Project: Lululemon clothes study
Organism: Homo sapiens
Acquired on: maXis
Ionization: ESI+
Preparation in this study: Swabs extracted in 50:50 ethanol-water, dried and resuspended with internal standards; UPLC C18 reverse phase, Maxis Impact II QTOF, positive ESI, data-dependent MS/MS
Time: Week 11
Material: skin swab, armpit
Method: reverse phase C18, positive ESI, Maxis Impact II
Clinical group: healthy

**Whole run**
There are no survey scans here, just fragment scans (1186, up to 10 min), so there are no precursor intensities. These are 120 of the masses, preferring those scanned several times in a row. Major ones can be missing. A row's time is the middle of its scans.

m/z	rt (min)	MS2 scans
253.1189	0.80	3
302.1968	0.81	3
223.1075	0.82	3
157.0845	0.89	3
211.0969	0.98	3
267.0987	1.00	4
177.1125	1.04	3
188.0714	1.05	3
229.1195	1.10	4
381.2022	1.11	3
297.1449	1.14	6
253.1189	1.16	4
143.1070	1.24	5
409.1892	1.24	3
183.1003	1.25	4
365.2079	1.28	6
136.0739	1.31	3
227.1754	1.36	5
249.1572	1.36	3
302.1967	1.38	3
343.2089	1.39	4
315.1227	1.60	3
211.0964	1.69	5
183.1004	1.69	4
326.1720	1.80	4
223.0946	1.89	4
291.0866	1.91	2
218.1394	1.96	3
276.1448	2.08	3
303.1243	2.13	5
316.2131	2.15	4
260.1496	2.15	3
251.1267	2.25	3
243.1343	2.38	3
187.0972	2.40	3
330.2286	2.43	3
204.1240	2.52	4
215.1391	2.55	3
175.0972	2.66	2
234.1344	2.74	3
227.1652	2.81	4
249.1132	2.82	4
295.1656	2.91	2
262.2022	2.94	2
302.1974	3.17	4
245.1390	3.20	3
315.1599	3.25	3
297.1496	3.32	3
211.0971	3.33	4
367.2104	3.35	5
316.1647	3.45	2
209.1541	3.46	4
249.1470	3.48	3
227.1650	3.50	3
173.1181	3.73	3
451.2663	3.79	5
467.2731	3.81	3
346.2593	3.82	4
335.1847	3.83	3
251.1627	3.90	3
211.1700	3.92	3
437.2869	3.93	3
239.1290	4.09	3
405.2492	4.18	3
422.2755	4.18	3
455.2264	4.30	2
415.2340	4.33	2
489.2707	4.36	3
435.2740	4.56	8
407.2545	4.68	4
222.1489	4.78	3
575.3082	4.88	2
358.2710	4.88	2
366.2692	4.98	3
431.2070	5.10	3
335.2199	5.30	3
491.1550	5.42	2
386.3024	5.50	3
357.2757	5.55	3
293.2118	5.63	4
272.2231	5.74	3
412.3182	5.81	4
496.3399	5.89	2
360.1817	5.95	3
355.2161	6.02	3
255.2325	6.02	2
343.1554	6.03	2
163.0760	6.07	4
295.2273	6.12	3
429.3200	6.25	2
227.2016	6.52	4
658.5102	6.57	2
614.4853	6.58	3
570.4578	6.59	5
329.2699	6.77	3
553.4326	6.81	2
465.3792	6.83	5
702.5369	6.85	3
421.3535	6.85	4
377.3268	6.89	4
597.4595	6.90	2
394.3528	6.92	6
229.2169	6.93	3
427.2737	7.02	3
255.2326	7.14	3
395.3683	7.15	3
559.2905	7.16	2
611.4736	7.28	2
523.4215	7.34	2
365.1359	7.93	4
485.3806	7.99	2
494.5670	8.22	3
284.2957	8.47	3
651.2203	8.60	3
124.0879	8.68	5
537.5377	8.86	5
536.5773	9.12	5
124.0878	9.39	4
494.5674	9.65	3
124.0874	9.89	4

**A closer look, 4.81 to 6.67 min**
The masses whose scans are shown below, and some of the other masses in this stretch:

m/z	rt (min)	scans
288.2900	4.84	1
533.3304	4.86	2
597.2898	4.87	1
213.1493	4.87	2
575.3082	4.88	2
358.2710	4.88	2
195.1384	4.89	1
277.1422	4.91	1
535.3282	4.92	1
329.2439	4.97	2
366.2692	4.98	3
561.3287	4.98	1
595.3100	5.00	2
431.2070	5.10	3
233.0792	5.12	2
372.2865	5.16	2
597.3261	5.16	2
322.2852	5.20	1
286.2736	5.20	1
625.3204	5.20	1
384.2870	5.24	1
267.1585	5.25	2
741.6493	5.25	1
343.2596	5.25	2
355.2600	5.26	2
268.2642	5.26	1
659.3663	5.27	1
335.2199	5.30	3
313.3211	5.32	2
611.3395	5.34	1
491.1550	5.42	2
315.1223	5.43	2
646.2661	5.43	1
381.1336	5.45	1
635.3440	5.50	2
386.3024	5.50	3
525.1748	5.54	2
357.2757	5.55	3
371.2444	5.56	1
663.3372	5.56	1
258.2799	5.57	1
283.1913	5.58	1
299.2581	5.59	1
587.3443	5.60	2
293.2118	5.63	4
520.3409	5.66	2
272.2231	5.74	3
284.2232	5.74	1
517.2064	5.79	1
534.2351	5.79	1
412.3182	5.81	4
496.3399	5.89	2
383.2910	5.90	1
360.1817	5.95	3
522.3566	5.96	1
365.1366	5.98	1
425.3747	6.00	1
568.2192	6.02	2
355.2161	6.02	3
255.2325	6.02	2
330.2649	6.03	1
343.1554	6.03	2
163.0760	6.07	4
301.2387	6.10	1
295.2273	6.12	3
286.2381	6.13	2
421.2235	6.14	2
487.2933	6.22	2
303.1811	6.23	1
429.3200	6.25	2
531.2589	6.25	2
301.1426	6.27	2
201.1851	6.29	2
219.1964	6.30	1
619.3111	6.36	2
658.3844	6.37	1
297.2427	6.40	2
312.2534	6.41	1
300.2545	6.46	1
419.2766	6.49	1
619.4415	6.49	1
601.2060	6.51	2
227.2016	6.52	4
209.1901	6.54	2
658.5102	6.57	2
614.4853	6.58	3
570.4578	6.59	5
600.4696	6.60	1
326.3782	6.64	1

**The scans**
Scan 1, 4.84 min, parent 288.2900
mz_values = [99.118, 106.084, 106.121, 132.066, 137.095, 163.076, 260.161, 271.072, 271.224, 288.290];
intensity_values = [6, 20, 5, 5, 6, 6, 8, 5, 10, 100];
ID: Best ion formula, uncertain: C17H38NO2+. A better scan would help confirm this.

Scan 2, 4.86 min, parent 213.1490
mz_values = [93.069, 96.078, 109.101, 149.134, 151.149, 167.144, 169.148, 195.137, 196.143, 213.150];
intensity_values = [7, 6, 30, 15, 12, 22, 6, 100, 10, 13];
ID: Composition C12H21O3+; not identified further. Estimated probability 1.00.
Peaks:
  93.069 C7H9+
  109.101 C8H13+
  149.134 C11H17+ (CH2O2 + H2O lost)
  151.149 C11H19+ (CH2O3 lost)
  167.144 C11H19O+ (CH2O2 lost)
  195.137 C12H19O2+ (H2O lost)
  213.150 precursor

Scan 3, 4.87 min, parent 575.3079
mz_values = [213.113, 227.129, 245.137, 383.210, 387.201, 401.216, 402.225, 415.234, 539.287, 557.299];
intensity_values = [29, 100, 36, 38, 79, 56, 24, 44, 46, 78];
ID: Best ion formula, uncertain: C28H47O12+.
Peaks:
  213.113 C11H17O4+
  227.129 C12H19O4+
  245.137 C12H21O5+
  383.210 C20H31O7+
  387.201 C19H31O8+
  401.216 C20H33O8+
  415.234 C21H35O8+
  539.287 C28H43O10+ (2 H2O lost)
  557.299 C28H45O11+ (H2O lost)

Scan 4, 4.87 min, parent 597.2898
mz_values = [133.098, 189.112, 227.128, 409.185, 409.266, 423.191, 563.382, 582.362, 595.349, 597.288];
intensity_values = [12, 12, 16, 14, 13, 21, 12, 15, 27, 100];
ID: Composition C28H46NaO12+; not identified further. Another ion of the same compound would help confirm this. Estimated probability 0.94.
Peaks:
  189.112 C9H17O4+
  423.191 C18H31O11+
  597.288 precursor

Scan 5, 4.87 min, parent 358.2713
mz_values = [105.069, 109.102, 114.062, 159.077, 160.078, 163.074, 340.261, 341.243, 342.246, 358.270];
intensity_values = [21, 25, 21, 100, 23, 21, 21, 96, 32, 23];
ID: C18H36N3O4+; most likely C18H35N3O4 as [M+H]+. No structure assigned. Estimated probability 0.74.
Peaks:
  105.069 C8H9+
  109.102 C8H13+
  159.077 C6H11N2O3+
  163.074 C10H11O2+
  340.261 C18H34N3O3+ (H2O lost)
  341.243 C18H33N2O4+ (NH3 lost)
  358.270 precursor
Possible structures for C18H35N3O4 [M+H]+ (probability):
  0.20 Citrulline-C12:0, CCCCCCCCCCCC(=O)NC(CCCNC(N)=O)C(=O)O (in silico)
  0.80 other

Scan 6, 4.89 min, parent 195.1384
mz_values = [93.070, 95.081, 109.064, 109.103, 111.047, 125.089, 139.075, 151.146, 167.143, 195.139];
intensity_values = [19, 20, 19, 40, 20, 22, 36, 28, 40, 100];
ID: Best ion formula, uncertain: C12H19O2+. Estimated probability 0.89.
Peaks:
  93.070 C7H9+
  109.064 C7H9O+ (C5H10O lost)
  109.103 C8H13+ (C4H6O2 lost)
  139.075 C8H11O2+ (C4H8 lost)
  167.143 C11H19O+ (CO lost)
  195.139 precursor
Possible structures (probability):
  0.17 1,7,7-trimethylbicyclo[2.2.1]heptane-2,2-dicarbaldehyde, CC1(C)C2CCC1(C)C(C=O)(C=O)C2 as [M+H]+
  0.03 1-butyl-5-methyl-7-oxabicyclo[4.2.0]oct-5-en-8-one, CCCCC12CCCC(C)=C1OC2=O as [M+H]+
  0.03 CC1(C)C2CCC1(C)C(O)(CC(=O)O)C2 as [M+H-H2O]+
  0.77 other

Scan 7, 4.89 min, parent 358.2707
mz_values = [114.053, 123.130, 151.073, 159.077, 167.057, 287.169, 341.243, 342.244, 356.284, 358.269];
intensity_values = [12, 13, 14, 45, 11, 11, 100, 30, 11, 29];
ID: C18H36N3O4+; most likely C18H35N3O4 as [M+H]+. No structure assigned. A better scan would help confirm this. Estimated probability 0.91.
Peaks:
  114.053 C5H8NO2+
  151.073 C4H11N2O4+
  159.077 C6H11N2O3+
  341.243 C18H33N2O4+ (NH3 lost)
  358.269 precursor
Possible structures for C18H35N3O4 [M+H]+ (probability):
  0.10 Citrulline-C12:0, CCCCCCCCCCCC(=O)NC(CCCNC(N)=O)C(=O)O (in silico)
  0.90 other

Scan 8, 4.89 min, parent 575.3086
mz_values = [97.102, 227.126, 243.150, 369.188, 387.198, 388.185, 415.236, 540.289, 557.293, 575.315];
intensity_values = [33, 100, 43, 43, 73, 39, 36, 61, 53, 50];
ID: By mass alone: 97.102 C7H13+.

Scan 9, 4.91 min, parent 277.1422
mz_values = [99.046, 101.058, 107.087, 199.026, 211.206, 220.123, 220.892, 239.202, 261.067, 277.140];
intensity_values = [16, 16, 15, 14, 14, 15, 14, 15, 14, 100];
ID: Composition C14H22NaO4+; not identified further. Another ion of the same compound would help confirm this.

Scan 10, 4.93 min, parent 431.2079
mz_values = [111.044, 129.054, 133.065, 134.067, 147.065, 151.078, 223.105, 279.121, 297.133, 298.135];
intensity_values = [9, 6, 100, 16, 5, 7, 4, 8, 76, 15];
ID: Best ion formula, uncertain: C24H31O7+. Estimated probability 0.67.
Peaks:
  111.044 C6H7O2+
  129.054 C6H9O3+
  133.065 C9H9O+
  147.065 C6H11O4+
  279.121 C15H19O5+
  297.133 C15H21O6+

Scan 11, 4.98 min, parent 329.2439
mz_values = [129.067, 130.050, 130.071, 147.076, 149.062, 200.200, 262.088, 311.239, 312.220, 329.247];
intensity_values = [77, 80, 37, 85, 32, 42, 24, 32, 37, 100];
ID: Likely 5-amino-2-(dodecanoylamino)-5-oxopentanoic acid, CCCCCCCCCCCC(=O)NC(CCC(N)=O)C(=O)O or a close isomer (C17H32N2O4, [M+H]+).

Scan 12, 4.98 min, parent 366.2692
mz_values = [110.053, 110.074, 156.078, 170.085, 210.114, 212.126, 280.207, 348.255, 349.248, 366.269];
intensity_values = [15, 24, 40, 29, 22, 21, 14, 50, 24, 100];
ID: Unknown.

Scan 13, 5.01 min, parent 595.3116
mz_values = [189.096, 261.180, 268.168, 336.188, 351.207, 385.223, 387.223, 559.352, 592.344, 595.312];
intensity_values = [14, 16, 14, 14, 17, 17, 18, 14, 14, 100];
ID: Best ion formula, uncertain: C29H48NaO11+. Another ion of the same compound would help confirm this. Estimated probability 0.62.
Peaks:
  261.180 C15H26NaO2+
  387.223 C16H35O10+
  595.312 precursor

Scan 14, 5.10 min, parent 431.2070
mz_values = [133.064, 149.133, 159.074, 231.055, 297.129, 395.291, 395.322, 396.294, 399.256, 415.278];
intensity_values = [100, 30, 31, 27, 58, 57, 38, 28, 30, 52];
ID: Best ion formula, uncertain: C24H31O7+. A better scan would help confirm this. Much of the strong signal is not assigned to this ion.

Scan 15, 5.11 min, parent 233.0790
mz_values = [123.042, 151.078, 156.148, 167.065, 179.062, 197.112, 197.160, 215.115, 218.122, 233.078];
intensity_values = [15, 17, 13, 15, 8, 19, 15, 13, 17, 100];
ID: Best ion formula, uncertain: C11H14NaO4+.

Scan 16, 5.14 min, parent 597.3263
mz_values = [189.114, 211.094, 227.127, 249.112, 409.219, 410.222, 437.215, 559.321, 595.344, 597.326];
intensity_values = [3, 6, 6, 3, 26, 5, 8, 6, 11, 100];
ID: Best ion formula, uncertain: C29H50NaO11+.
Peaks:
  189.114 C9H17O4+
  211.094 C9H16NaO4+
  437.215 C21H34NaO8+
  597.326 precursor

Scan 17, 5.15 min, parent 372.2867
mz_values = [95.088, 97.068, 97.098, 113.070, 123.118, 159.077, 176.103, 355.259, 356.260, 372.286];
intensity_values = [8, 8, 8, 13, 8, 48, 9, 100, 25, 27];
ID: Best ion formula, uncertain: C19H38N3O4+. Estimated probability 0.57.
Peaks:
  113.070 C5H9N2O+
  123.118 C9H15+
  159.077 C6H11N2O3+
  176.103 C6H14N3O3+
  355.259 C19H35N2O4+ (NH3 lost)
  372.286 precursor
Possible structures for C19H37N3O4 [M+H]+ (probability):
  0.04 Citrulline-C13:0, CCCCCCCCCCCCC(=O)NC(CCCNC(N)=O)C(=O)O (in silico)
  0.96 other

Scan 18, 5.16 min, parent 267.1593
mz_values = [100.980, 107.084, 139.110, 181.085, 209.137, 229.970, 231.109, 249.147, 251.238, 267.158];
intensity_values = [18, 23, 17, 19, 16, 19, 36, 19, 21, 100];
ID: Best ion formula, uncertain: C15H23O4+. A better scan would help confirm this.

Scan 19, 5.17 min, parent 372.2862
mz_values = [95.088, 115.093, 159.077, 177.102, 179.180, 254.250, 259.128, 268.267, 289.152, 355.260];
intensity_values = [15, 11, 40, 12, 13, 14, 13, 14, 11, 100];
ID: Best ion formula, uncertain: C19H38N3O4+. A better scan would help confirm this. Estimated probability 0.77.
Peaks:
  159.077 C6H11N2O3+
  177.102 C10H13N2O+
  179.180 C13H23+
  254.250 C16H32NO+
  355.260 C19H35N2O4+ (NH3 lost)

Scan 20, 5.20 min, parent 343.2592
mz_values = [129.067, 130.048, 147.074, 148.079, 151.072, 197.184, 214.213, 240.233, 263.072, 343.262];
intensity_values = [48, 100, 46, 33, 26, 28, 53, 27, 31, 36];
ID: Best ion formula, uncertain: C18H35N2O4+. Much of the strong signal is not assigned to this ion.

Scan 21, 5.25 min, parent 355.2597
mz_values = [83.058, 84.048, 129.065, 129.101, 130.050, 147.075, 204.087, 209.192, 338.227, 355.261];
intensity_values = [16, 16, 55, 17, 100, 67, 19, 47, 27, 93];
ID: Composition C19H35N2O4+; not identified further. Estimated probability 0.99.
Peaks:
  129.065 C5H9N2O2+
  129.101 C6H13N2O+
  130.050 C5H8NO3+
  147.075 C5H11N2O3+
  209.192 C14H25O+
  355.261 precursor

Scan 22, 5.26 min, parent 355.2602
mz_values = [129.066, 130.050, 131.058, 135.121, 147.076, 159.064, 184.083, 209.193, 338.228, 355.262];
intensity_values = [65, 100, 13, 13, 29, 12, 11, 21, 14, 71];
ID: Likely the lipid FA 14:1 amide of glutamine (C19H34N2O4, [M+H]+). Estimated probability 0.73.
Peaks:
  129.066 C5H9N2O2+
  130.050 C5H8NO3+
  147.076 C5H11N2O3+
  159.064 C7H11O4+
  355.262 precursor

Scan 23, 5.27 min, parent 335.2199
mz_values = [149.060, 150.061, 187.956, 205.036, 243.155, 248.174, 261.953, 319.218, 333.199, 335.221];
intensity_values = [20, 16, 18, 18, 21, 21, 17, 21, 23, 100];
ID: Best ion formula, uncertain: C18H32NaO4+. Another ion of the same compound would help confirm this. Much of the strong signal is not assigned to this ion.

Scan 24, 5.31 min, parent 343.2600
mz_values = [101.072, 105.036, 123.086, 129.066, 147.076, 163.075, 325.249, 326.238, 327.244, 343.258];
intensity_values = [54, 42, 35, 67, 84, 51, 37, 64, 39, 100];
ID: Mass differences fit H2O to 325.249. By mass alone: 101.072 C4H9N2O+.

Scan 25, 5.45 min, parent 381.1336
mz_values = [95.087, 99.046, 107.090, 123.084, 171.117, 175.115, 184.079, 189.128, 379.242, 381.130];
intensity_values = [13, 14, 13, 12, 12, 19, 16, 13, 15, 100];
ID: Best ion formula, uncertain: C20H22NaO6+. Another ion of the same compound would help confirm this.

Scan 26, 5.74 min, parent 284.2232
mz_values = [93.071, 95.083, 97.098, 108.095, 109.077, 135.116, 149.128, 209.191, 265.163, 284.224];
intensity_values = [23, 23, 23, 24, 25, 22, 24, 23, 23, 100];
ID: Best ion formula, uncertain: C16H30NO3+. A better scan would help confirm this. Much of the strong signal is not assigned to this ion.

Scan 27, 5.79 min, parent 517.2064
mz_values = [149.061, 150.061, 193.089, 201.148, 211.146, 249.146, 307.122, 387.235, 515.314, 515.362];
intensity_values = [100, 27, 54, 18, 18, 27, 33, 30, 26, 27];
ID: No annotation.

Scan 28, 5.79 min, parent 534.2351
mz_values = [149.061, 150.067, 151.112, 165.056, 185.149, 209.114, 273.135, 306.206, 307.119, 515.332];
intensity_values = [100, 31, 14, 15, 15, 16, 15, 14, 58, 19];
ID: No confident match or formula.

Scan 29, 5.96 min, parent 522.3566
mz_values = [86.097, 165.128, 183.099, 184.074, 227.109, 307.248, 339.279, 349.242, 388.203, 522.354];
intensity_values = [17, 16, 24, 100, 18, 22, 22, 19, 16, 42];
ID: Composition C26H53NO7P+; not identified further. A better scan would help confirm this. Estimated probability 0.94.
Peaks:
  86.097 C5H12N+
  165.128 C11H17O+
  227.109 C15H15O2+
  522.354 precursor

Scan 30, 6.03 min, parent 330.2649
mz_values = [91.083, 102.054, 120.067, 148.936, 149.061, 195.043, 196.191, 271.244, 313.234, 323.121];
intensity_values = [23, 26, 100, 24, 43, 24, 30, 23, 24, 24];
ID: Best ion formula, uncertain: C18H36NO4+.

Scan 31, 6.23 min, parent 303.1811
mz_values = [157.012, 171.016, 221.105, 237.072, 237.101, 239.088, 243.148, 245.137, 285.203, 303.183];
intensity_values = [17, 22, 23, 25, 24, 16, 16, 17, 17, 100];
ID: No annotation.

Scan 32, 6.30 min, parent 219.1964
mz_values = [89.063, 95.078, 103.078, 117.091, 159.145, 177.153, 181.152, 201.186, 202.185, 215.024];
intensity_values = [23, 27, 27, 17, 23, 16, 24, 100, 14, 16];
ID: Best ion formula, uncertain: C12H27O3+. A better scan would help confirm this.

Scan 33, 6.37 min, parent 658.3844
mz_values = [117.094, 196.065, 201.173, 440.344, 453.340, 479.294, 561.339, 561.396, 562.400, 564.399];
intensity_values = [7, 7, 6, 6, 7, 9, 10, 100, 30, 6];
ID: Best ion formula, uncertain: C28H61NNaO12S+. Another ion of the same compound would help confirm this. Estimated probability 0.70.
Peaks:
  196.065 C6H14NO4S+
  561.396 C28H58NaO9+ (H3NO3S lost)

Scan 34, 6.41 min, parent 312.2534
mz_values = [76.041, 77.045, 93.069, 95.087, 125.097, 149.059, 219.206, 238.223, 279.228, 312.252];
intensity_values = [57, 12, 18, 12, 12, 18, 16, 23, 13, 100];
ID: Best ion formula, uncertain: C18H34NO3+. Estimated probability 0.89.
Peaks:
  76.041 C2H6NO2+
  93.069 C7H9+
  95.087 C7H11+
  125.097 C8H13O+
  149.059 C9H9O2+
  312.252 precursor

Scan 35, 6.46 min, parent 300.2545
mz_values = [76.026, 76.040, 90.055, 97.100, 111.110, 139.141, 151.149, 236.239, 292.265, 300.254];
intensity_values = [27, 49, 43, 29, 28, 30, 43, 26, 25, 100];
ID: Best ion formula, uncertain: C17H34NO3+.

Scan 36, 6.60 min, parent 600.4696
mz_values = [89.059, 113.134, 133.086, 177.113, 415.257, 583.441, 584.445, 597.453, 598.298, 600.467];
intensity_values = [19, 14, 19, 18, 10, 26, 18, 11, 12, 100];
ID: Composition C30H66NO10+; not identified further. Estimated probability 0.96.
Peaks:
  89.059 C4H9O2+
  113.134 C8H17+
  133.086 C6H13O3+
  177.113 C8H17O4+
  415.257 C18H39O10+
  583.441 C30H63O10+ (NH3 lost)
  600.467 precursor

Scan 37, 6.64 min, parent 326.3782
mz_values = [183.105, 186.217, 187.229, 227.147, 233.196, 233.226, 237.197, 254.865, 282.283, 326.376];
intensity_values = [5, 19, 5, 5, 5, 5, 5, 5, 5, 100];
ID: Best ion formula, uncertain: C22H48N+.

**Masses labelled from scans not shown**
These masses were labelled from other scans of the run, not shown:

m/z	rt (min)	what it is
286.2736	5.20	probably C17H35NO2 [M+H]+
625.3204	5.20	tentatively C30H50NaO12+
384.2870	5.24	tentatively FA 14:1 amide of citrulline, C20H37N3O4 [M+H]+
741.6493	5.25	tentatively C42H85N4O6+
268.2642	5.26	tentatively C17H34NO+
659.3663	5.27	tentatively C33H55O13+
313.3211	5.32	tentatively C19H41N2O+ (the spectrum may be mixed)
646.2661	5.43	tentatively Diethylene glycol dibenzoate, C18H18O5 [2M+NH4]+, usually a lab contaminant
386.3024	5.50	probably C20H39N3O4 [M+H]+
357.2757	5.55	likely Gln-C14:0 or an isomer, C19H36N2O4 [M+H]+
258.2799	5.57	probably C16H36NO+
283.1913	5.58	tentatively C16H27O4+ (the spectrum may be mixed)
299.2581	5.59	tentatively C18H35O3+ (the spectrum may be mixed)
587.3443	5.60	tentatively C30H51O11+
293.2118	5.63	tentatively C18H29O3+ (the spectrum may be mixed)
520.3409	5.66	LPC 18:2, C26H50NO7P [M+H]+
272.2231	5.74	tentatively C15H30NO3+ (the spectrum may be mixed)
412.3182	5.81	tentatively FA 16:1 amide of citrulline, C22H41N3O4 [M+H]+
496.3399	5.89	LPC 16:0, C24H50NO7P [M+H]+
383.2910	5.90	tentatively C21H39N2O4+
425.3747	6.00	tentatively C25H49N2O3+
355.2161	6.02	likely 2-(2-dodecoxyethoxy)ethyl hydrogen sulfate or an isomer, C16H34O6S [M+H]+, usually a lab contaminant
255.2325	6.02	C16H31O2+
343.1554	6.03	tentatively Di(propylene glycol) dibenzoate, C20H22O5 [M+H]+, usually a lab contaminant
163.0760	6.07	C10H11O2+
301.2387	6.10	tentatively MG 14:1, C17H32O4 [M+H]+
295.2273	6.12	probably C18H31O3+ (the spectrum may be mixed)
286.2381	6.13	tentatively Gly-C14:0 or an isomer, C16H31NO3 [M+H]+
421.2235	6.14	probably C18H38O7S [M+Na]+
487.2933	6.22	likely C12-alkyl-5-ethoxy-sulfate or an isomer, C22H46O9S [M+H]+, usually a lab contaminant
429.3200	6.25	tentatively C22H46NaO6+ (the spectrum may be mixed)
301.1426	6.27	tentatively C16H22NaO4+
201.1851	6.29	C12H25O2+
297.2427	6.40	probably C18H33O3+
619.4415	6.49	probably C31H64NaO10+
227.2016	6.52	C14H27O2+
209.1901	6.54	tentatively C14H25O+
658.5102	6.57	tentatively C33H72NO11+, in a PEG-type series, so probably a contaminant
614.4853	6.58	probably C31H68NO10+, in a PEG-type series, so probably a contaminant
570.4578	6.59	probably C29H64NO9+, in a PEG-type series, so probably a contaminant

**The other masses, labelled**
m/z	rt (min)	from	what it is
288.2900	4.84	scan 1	tentatively C17H38NO2+
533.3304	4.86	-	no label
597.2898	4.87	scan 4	probably C28H46NaO12+
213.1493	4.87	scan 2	C12H21O3+
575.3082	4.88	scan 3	tentatively C28H47O12+
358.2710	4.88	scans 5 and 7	probably C18H35N3O4 [M+H]+
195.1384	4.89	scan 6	tentatively C12H19O2+
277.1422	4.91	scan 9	probably C14H22NaO4+
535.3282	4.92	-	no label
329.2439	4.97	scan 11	likely 5-amino-2-(dodecanoylamino)-5-oxopentanoic acid or an isomer, C17H32N2O4 [M+H]+
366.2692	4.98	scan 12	no label
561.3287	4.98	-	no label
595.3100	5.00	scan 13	tentatively C29H48NaO11+
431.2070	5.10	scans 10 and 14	tentatively C24H31O7+
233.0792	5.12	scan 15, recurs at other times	tentatively C11H14NaO4+ (perhaps background, or a peak's tail)
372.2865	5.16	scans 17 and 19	tentatively C19H38N3O4+
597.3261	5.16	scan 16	tentatively C29H50NaO11+
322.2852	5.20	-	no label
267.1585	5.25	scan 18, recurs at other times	tentatively C15H23O4+ (perhaps background, or a peak's tail)
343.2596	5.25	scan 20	tentatively C18H35N2O4+ (the spectrum may be mixed)
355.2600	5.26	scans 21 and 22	likely FA 14:1 amide of glutamine, C19H34N2O4 [M+H]+
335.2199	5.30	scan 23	tentatively C18H32NaO4+ (the spectrum may be mixed)
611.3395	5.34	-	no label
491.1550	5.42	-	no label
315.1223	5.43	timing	probably [M+H]+ of the molecule that gives 646.2661 (tentatively Diethylene glycol dibenzoate), usually a lab contaminant
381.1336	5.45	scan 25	tentatively C20H22NaO6+
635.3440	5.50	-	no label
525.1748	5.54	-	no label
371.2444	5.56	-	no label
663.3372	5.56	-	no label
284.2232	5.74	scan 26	tentatively C16H30NO3+ (the spectrum may be mixed)
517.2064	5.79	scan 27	no label
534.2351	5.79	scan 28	no label
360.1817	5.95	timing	probably [M+NH4]+ of the molecule that gives 343.1554 (tentatively Di(propylene glycol) dibenzoate), usually a lab contaminant
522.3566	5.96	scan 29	probably C26H53NO7P+
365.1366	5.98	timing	probably [M+Na]+ of the molecule that gives 343.1554 (tentatively Di(propylene glycol) dibenzoate), usually a lab contaminant
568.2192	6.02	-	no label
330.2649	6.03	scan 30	tentatively C18H36NO4+
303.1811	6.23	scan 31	no label
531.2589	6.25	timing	probably [M+2Na-H]+ of the molecule that gives 487.2933 (likely C12-alkyl-5-ethoxy-sulfate or an isomer), usually a lab contaminant
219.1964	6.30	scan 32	tentatively C12H27O3+
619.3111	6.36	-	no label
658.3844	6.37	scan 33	tentatively C28H61NNaO12S+
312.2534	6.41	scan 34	tentatively C18H34NO3+
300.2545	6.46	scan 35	tentatively C17H34NO3+
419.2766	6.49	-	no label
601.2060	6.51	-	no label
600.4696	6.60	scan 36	C30H66NO10+
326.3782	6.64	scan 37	tentatively C22H48N+

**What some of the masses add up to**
- At 5.43 min, 2 masses probably come from one molecule, tentatively Diethylene glycol dibenzoate (C18H18O5), usually a lab contaminant: 646.2661 [2M+NH4]+ and 315.1223 [M+H]+.
- At 6.03 min, 3 masses probably come from one molecule, tentatively Di(propylene glycol) dibenzoate (C20H22O5), usually a lab contaminant: 343.1554 [M+H]+, 365.1366 [M+Na]+ and 360.1817 [M+NH4]+.
- At 6.22 min, 2 masses probably come from one molecule, likely C12-alkyl-5-ethoxy-sulfate or an isomer (C22H46O9S), usually a lab contaminant: 487.2933 [M+H]+ and 531.2589 [M+2Na-H]+.